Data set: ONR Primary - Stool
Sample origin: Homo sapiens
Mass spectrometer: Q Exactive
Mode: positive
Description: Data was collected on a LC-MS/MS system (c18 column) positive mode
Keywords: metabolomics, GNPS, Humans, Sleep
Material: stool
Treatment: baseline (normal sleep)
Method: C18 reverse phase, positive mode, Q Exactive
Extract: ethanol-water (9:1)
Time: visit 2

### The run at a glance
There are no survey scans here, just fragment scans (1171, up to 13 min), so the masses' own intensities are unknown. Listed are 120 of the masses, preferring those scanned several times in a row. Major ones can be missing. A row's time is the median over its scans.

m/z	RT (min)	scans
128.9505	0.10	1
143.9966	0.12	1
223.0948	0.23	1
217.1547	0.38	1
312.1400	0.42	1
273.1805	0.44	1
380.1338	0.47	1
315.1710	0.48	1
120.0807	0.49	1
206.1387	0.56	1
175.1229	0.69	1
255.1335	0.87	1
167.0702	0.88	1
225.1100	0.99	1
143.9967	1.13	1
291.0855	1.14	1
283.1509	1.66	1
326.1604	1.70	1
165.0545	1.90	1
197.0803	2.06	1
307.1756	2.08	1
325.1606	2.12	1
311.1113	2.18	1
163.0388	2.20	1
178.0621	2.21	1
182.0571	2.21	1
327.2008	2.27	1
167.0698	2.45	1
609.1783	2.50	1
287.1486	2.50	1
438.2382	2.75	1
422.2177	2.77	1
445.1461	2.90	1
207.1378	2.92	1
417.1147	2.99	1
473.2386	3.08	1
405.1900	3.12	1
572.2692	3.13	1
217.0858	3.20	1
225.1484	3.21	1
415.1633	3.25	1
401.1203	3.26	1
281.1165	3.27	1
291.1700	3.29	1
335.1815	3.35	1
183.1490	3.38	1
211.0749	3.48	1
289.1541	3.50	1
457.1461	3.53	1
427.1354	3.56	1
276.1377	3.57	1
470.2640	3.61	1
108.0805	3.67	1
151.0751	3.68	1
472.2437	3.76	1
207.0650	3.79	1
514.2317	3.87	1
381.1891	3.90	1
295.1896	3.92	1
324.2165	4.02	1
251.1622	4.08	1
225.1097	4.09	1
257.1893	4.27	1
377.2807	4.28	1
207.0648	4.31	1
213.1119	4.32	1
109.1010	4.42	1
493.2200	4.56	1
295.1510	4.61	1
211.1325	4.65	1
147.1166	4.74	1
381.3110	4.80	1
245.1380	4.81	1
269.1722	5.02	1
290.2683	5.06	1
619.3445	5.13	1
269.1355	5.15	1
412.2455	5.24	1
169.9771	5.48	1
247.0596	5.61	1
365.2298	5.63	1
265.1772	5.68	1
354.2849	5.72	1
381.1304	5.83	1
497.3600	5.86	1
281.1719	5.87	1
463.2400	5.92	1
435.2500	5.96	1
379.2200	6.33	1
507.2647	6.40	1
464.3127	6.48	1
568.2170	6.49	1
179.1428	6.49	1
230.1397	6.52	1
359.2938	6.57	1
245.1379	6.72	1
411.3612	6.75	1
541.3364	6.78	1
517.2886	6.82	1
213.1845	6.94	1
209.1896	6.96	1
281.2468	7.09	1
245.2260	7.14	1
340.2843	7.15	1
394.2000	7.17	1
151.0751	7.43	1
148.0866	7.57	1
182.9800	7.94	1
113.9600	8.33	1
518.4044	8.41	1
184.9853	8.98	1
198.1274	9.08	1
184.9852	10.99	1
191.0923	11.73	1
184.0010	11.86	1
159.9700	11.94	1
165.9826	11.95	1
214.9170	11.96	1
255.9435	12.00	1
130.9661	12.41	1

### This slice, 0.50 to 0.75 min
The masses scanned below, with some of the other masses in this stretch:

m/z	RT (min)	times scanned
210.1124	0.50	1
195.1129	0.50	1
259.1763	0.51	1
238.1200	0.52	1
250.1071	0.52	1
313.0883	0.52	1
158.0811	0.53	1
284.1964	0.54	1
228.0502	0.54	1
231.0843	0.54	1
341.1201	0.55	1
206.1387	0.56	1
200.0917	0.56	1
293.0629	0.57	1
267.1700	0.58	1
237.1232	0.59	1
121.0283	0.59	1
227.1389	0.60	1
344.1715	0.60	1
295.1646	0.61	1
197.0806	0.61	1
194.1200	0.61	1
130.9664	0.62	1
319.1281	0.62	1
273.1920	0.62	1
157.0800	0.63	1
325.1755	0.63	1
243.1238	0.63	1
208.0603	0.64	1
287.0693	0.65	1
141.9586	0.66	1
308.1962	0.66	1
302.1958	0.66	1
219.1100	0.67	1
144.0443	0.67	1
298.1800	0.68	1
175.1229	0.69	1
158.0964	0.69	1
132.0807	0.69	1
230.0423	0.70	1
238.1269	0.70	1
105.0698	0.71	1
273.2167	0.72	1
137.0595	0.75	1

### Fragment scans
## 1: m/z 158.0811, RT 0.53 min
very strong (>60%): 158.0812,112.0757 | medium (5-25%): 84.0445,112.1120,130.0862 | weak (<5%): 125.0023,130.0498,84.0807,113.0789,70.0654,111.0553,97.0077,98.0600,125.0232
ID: Assigned product ions: 130.0862 C6H12NO2+, 112.0757 C6H10NO+, 84.0445 C4H6NO+. Composition C7H12NO3+; not identified further. Likely class: Carboxylic acids and derivatives.
Ranked candidates: 2-(ethylamino)pentanedioic acid, CCNC(CCC(=O)O)C(=O)O as [M+H-H2O]+, p=10%; 1-ethyl-5-oxopyrrolidine-2-carboxylic acid, CCN1C(=O)CCC1C(=O)O as [M+H]+, p=6%; something else, p=84%

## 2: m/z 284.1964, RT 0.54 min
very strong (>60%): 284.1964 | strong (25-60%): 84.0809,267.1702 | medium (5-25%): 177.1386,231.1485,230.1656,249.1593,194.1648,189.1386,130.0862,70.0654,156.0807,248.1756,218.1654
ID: Assigned ions: 267.1702 C14H23N2O3+, 177.1386 C11H17N2+, 84.0809 C5H10N+. Tentative composition C14H26N3O3+.

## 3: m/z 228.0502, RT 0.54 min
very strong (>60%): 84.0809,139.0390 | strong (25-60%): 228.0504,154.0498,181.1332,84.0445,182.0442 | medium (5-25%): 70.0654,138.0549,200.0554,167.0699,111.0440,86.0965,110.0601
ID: Mass differences fit CO to 200.0554, CH2O2 to 182.0442, C2H2O3 to 154.0498. Peaks explained: 154.0498 C7H8NO3+, 139.0390 C7H7O3+. C9H10NO6+; most likely C9H9NO6 as [M+H]+. No structure assigned.

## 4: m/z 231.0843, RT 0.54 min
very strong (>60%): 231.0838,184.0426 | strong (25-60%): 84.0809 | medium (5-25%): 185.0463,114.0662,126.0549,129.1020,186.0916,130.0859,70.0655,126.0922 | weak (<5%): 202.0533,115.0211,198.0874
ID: Fragments with one fitting formula: 126.0549 C6H8NO2+, 114.0662 C4H8N3O+, 84.0809 C5H10N+, 70.0655 C4H8N+. No formula scored well. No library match.

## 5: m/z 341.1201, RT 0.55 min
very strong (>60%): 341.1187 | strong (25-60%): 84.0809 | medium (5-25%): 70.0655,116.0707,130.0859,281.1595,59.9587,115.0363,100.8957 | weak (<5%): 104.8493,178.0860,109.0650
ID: Fragments with one fitting formula: 130.0859 C6H12NO2+, 116.0707 C5H10NO2+, 109.0650 C7H9O+, 84.0809 C5H10N+, 70.0655 C4H8N+. No formula scored well. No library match.

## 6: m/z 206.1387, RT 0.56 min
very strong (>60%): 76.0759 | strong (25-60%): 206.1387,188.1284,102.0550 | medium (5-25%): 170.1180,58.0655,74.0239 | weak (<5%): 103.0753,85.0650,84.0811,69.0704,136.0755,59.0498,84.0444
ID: Fragments: 188.1284 C9H18NO3+, 102.0550 C4H8NO2+, 76.0759 C3H10NO+. Dexpanthenol, C9H19NO4, [M+H]+, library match (level 2). SMILES CC(C)(CO)C(O)C(=O)NCCCO. (Fatty Acyls)

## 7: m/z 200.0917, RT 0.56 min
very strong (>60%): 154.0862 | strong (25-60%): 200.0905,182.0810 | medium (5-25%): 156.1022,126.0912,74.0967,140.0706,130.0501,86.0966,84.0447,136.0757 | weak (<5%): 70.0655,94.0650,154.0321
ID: Fragments: 182.0810 C9H12NO3+, 156.1022 C8H14NO2+, 154.0862 C8H12NO2+. Composition C9H14NO4+; not identified further. Likely class: Carboxylic acids and derivatives.

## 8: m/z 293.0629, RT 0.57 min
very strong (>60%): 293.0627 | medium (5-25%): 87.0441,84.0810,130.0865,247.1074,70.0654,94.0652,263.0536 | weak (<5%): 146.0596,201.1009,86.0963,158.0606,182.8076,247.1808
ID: Mass differences fit CH2O to 263.0536. Fragments with one fitting formula: 146.0596 C9H8NO+, 130.0865 C6H12NO2+, 87.0441 C4H7O2+, 84.0810 C5H10N+, 70.0654 C4H8N+. No formula scored well. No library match.

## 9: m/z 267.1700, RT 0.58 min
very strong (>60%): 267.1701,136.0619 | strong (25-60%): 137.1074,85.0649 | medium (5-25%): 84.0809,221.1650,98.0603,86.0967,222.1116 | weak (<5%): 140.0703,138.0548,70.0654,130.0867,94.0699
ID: Mass differences fit CH2O2 to 221.1650. Peaks explained: 137.1074 C8H13N2+, 85.0649 C5H9O+, 84.0809 C5H10N+. Composition C14H23N2O3+; not identified further.

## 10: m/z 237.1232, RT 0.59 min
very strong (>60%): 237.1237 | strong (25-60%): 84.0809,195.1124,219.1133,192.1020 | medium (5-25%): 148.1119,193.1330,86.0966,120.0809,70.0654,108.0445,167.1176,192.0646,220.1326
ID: Fragment formulas: 219.1133 C12H15N2O2+, 195.1124 C10H15N2O2+, 84.0809 C5H10N+. Composition C12H17N2O3+; not identified further.

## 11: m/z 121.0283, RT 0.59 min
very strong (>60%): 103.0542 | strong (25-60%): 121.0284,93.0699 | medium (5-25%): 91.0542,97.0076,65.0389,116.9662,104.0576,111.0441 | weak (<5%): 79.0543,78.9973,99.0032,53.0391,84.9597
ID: Composition C7H5O2+; not identified further.

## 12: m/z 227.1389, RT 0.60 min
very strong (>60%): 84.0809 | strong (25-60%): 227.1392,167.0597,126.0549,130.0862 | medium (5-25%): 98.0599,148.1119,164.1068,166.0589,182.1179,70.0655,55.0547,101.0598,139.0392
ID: Mass differences fit CH3NO to 182.1179. Assigned product ions: 130.0862 C6H12NO2+, 126.0549 C6H8NO2+, 84.0809 C5H10N+. Tentative composition C11H19N2O3+. Likely class: Carboxylic acids and derivatives.
Ranked candidates for C11H18N2O3 [M+H]+: 2-amino-6-(pent-4-ynoylamino)hexanoic acid, C#CCCC(=O)NCCCCC(N)C(=O)O, p=21%; N6-(1-Methylcycloprop-2-enecarboxamido)lysine (CpK), CC1(C(=O)NCCCCC(N)C(=O)O)C=C1, p=13%; something else, p=66%

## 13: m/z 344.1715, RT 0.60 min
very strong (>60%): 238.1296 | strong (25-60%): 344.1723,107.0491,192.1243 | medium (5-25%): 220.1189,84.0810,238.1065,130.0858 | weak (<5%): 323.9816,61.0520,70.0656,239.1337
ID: Fragments with one fitting formula: 130.0858 C6H12NO2+, 107.0491 C7H7O+, 84.0810 C5H10N+. No formula scored well. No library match.

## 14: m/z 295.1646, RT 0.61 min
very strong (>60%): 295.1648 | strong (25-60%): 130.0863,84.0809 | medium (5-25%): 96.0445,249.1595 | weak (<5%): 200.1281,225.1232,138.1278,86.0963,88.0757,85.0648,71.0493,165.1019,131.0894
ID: Assigned ions: 130.0863 C6H12NO2+, 96.0445 C5H6NO+, 84.0809 C5H10N+. Composition C15H23N2O4+; not identified further. Likely class: Carboxylic acids and derivatives.

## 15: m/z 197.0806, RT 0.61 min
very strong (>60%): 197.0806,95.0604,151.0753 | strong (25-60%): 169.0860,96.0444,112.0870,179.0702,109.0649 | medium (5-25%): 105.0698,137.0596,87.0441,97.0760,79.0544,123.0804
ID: Mass differences fit H2O to 179.0702, CO to 169.0860, CH2O2 to 151.0753, C2H4O2 to 137.0596. Peaks explained: 179.0702 C10H11O3+, 169.0860 C9H13O3+, 151.0753 C9H11O2+, 137.0596 C8H9O2+, 109.0649 C7H9O+, 105.0698 C8H9+. Composition C10H13O4+; not identified further.

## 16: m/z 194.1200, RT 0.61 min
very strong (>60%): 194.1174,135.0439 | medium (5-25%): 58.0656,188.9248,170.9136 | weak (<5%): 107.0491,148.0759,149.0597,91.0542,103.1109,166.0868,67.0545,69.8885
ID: Assigned product ions: 135.0439 C8H7O2+, 107.0491 C7H7O+, 58.0656 C3H8N+. C11H16NO2+; most likely C11H15NO2 as [M+H]+. No structure assigned.
Ranked candidates for C11H15NO2 [M+H]+: Butyl 4-aminobenzoate, CCCCOC(=O)c1ccc(N)cc1, p=30%; pentyl pyridine-4-carboxylate, CCCCCOC(=O)c1ccncc1, p=7%; something else, p=63%

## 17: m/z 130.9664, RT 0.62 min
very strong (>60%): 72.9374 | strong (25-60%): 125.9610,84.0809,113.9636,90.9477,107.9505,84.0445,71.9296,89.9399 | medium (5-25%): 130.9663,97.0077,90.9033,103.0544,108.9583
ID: Reads as inorganic or metal-containing ion.

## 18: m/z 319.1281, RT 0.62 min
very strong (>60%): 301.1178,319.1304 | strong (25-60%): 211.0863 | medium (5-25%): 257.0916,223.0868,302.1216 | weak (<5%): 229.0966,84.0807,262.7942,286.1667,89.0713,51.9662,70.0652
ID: Fragment formulas: 301.1178 C16H17N2O4+, 211.0863 C13H11N2O+. Tentative composition C16H19N2O5+.
Ranked candidates for C16H18N2O5 [M+H]+: OCc1cc2c([nH]c3ccccc32)c(C(O)C(O)C(O)CO)n1, p=6%; 1-(1H-perimidin-2-yl)pentane-1,2,3,4,5-pentol, OCC(O)C(O)C(O)C(O)C1=Nc2cccc3cccc(c23)N1, p=5%; something else, p=89%

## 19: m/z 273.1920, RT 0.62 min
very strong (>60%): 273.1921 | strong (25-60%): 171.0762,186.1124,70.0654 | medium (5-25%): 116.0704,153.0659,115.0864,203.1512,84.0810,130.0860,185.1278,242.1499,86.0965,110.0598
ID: Mass differences fit CH5N to 242.1499. Peaks explained: 186.1124 C9H16NO3+, 171.0762 C7H11N2O3+, 70.0654 C4H8N+. C12H25N4O3+; most likely C12H24N4O3 as [M+H]+. No structure assigned. Likely class: Carboxylic acids and derivatives.
Ranked candidates for C12H24N4O3 [M+H]+: CCCC(=O)NC(CCCNC(=NC)NC)C(=O)O, p=48%; something else, p=52%

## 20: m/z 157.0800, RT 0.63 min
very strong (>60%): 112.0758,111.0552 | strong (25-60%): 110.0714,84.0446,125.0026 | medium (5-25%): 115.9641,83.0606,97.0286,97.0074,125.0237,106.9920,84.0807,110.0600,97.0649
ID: Fragments with one fitting formula: 84.0807 C5H10N+, 83.0606 C4H7N2+. No formula scored well. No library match.

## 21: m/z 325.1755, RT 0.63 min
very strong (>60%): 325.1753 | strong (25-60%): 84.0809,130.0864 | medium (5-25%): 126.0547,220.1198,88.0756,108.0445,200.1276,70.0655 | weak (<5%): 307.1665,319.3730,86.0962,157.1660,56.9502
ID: Peaks explained: 130.0864 C6H12NO2+, 84.0809 C5H10N+. Tentative composition C16H25N2O5+.

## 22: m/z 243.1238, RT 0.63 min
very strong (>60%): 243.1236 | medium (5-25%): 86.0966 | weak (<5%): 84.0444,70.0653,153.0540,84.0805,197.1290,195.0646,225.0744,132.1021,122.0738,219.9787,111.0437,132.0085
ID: Tentative composition C13H15N4O+.

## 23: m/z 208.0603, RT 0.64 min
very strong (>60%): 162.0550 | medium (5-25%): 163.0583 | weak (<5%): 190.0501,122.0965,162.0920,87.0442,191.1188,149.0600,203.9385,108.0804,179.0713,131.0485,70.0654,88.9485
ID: Mass differences fit CH2O2 to 162.0550. C10H10NO4+; most likely C10H9NO4 as [M+H]+. No structure assigned.

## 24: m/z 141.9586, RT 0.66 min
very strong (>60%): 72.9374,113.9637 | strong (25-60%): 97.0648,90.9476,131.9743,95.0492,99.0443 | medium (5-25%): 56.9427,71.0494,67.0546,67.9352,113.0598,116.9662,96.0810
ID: Reads as iron adduct ion (FeC3H4NO2+).

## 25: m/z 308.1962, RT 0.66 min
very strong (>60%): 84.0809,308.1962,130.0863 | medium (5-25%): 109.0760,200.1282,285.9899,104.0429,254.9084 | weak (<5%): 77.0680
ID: Assigned ions: 200.1282 C10H18NO3+, 130.0863 C6H12NO2+, 109.0760 C6H9N2+, 84.0809 C5H10N+. Tentative composition C16H26N3O3+. Likely class: Carboxylic acids and derivatives.

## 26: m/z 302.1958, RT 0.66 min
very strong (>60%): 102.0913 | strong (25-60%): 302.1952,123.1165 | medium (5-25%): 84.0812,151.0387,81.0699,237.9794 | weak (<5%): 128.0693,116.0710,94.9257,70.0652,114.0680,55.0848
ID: Peaks explained: 151.0387 C8H7O3+, 123.1165 C9H15+, 116.0710 C5H10NO2+, 102.0913 C5H12NO+, 84.0812 C5H10N+, 81.0699 C6H9+. [M+H]+ of C15H27NO5; best candidate, uncertain: CC1(C)CC(OC(=O)CCC(=O)O)CC(C)(C)N1CCO.
Ranked candidates for C15H27NO5 [M+H]+: CC1(C)CC(OC(=O)CCC(=O)O)CC(C)(C)N1CCO, p=63%; CC1(C)CC(O)CC(C)(C)N1CCOC(=O)CCC(=O)O, p=5%; CCON1C(C)(C)CC(OC(=O)CCC(=O)O)CC1(C)C, p=4%; CC(O)N1C(C)(C)CC(OC(=O)CCC(=O)O)CC1(C)C, p=3%; something else, p=25%

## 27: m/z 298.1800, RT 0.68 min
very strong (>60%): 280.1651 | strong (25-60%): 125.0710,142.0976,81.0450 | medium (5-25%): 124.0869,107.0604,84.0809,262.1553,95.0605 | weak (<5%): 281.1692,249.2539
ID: Fragments with one fitting formula: 124.0869 C6H10N3+, 107.0604 C6H7N2+, 95.0605 C5H7N2+, 84.0809 C5H10N+, 81.0450 C4H5N2+. No formula scored well. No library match.

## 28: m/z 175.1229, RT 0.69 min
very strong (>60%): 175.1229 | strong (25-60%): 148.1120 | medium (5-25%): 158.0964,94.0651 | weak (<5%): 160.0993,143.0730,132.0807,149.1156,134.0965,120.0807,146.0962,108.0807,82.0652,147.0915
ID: Fragment formulas: 158.0964 C11H12N+, 148.1120 C10H14N+, 132.0807 C9H10N+, 94.0651 C6H8N+. Composition C11H15N2+; not identified further.

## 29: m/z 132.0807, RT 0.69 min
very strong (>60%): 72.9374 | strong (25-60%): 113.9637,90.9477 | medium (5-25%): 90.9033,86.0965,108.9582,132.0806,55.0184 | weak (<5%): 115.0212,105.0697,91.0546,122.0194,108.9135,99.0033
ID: Tentative composition C9H10N+. Some main peaks are unassigned, so the spectrum may be mixed.

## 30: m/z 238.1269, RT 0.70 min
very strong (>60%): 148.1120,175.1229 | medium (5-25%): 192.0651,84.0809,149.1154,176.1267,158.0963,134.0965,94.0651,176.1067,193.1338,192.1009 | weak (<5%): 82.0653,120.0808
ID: C12H17N2O3+; most likely C12H16N2O3 as [M+H]+. No structure assigned. The selected precursor is its M+1 isotope peak.

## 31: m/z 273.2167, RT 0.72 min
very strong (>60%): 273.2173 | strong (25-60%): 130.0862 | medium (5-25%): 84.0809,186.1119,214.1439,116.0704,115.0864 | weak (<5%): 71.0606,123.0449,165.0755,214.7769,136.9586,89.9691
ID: Mass differences fit C3H9N to 214.1439. Assigned product ions: 214.1439 C11H20NO3+, 186.1119 C9H16NO3+, 130.0862 C6H12NO2+, 116.0704 C5H10NO2+, 115.0864 C5H11N2O+, 84.0809 C5H10N+. Likely Lys-C8:0, CCCCCCCC(=O)NC(CCCCN)C(=O)O or a close isomer (C14H28N2O3, [M+H]+). Likely class: Carboxylic acids and derivatives.
Ranked candidates for C14H28N2O3 [M+H]+: Lys-C8:0, CCCCCCCC(=O)NC(CCCCN)C(=O)O, p=31%; N(6)-(Octanoyl)lysine, CCCCCCCC(=O)NCCCCC(N)C(=O)O, p=16%; something else, p=53%

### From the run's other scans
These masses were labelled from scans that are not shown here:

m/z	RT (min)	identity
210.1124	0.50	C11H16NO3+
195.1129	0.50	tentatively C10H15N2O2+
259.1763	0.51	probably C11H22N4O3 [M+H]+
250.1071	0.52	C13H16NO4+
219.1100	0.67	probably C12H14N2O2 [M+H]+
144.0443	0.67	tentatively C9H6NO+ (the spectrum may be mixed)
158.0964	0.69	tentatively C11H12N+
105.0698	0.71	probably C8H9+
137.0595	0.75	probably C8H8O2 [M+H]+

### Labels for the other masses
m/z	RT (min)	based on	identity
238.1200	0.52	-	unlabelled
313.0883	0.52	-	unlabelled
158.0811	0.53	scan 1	C7H12NO3+
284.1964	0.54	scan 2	tentatively C14H26N3O3+
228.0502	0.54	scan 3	probably C9H9NO6 [M+H]+
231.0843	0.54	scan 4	unlabelled
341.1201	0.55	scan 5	unlabelled
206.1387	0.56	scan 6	putatively Dexpanthenol, C9H19NO4 [M+H]+
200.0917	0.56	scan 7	C9H14NO4+
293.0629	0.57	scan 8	unlabelled
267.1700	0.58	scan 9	C14H23N2O3+
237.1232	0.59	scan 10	C12H17N2O3+
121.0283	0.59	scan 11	probably C7H5O2+
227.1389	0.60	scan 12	tentatively C11H19N2O3+
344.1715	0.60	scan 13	unlabelled
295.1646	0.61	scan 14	C15H23N2O4+
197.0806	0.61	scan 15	C10H13O4+
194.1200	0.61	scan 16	probably C11H15NO2 [M+H]+
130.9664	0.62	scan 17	probably an inorganic or metal-containing ion
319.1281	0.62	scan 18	tentatively C16H19N2O5+
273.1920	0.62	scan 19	probably C12H24N4O3 [M+H]+
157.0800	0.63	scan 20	unlabelled
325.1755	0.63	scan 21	tentatively C16H25N2O5+
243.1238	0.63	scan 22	tentatively C13H15N4O+
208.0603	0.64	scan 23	probably C10H9NO4 [M+H]+
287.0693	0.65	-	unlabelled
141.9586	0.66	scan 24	probably an iron adduct ion
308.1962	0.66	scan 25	tentatively C16H26N3O3+
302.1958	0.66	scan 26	tentatively CC1(C)CC(OC(=O)CCC(=O)O)CC(C)(C)N1CCO, C15H27NO5 [M+H]+, usually a lab contaminant
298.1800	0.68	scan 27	unlabelled
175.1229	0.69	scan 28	C11H15N2+
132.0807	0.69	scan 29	tentatively C9H10N+ (the spectrum may be mixed)
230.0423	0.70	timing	probably [M+Na]+ of the molecule that gives 208.0603 (C10H9NO4)
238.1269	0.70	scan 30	perhaps an isotope peak of C12H17N2O3+
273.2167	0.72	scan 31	likely Lys-C8:0 or an isomer, C14H28N2O3 [M+H]+

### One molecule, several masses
- At 0.64 min, 2 masses probably come from one molecule, C10H9NO4: 208.0603 [M+H]+ and 230.0423 [M+Na]+.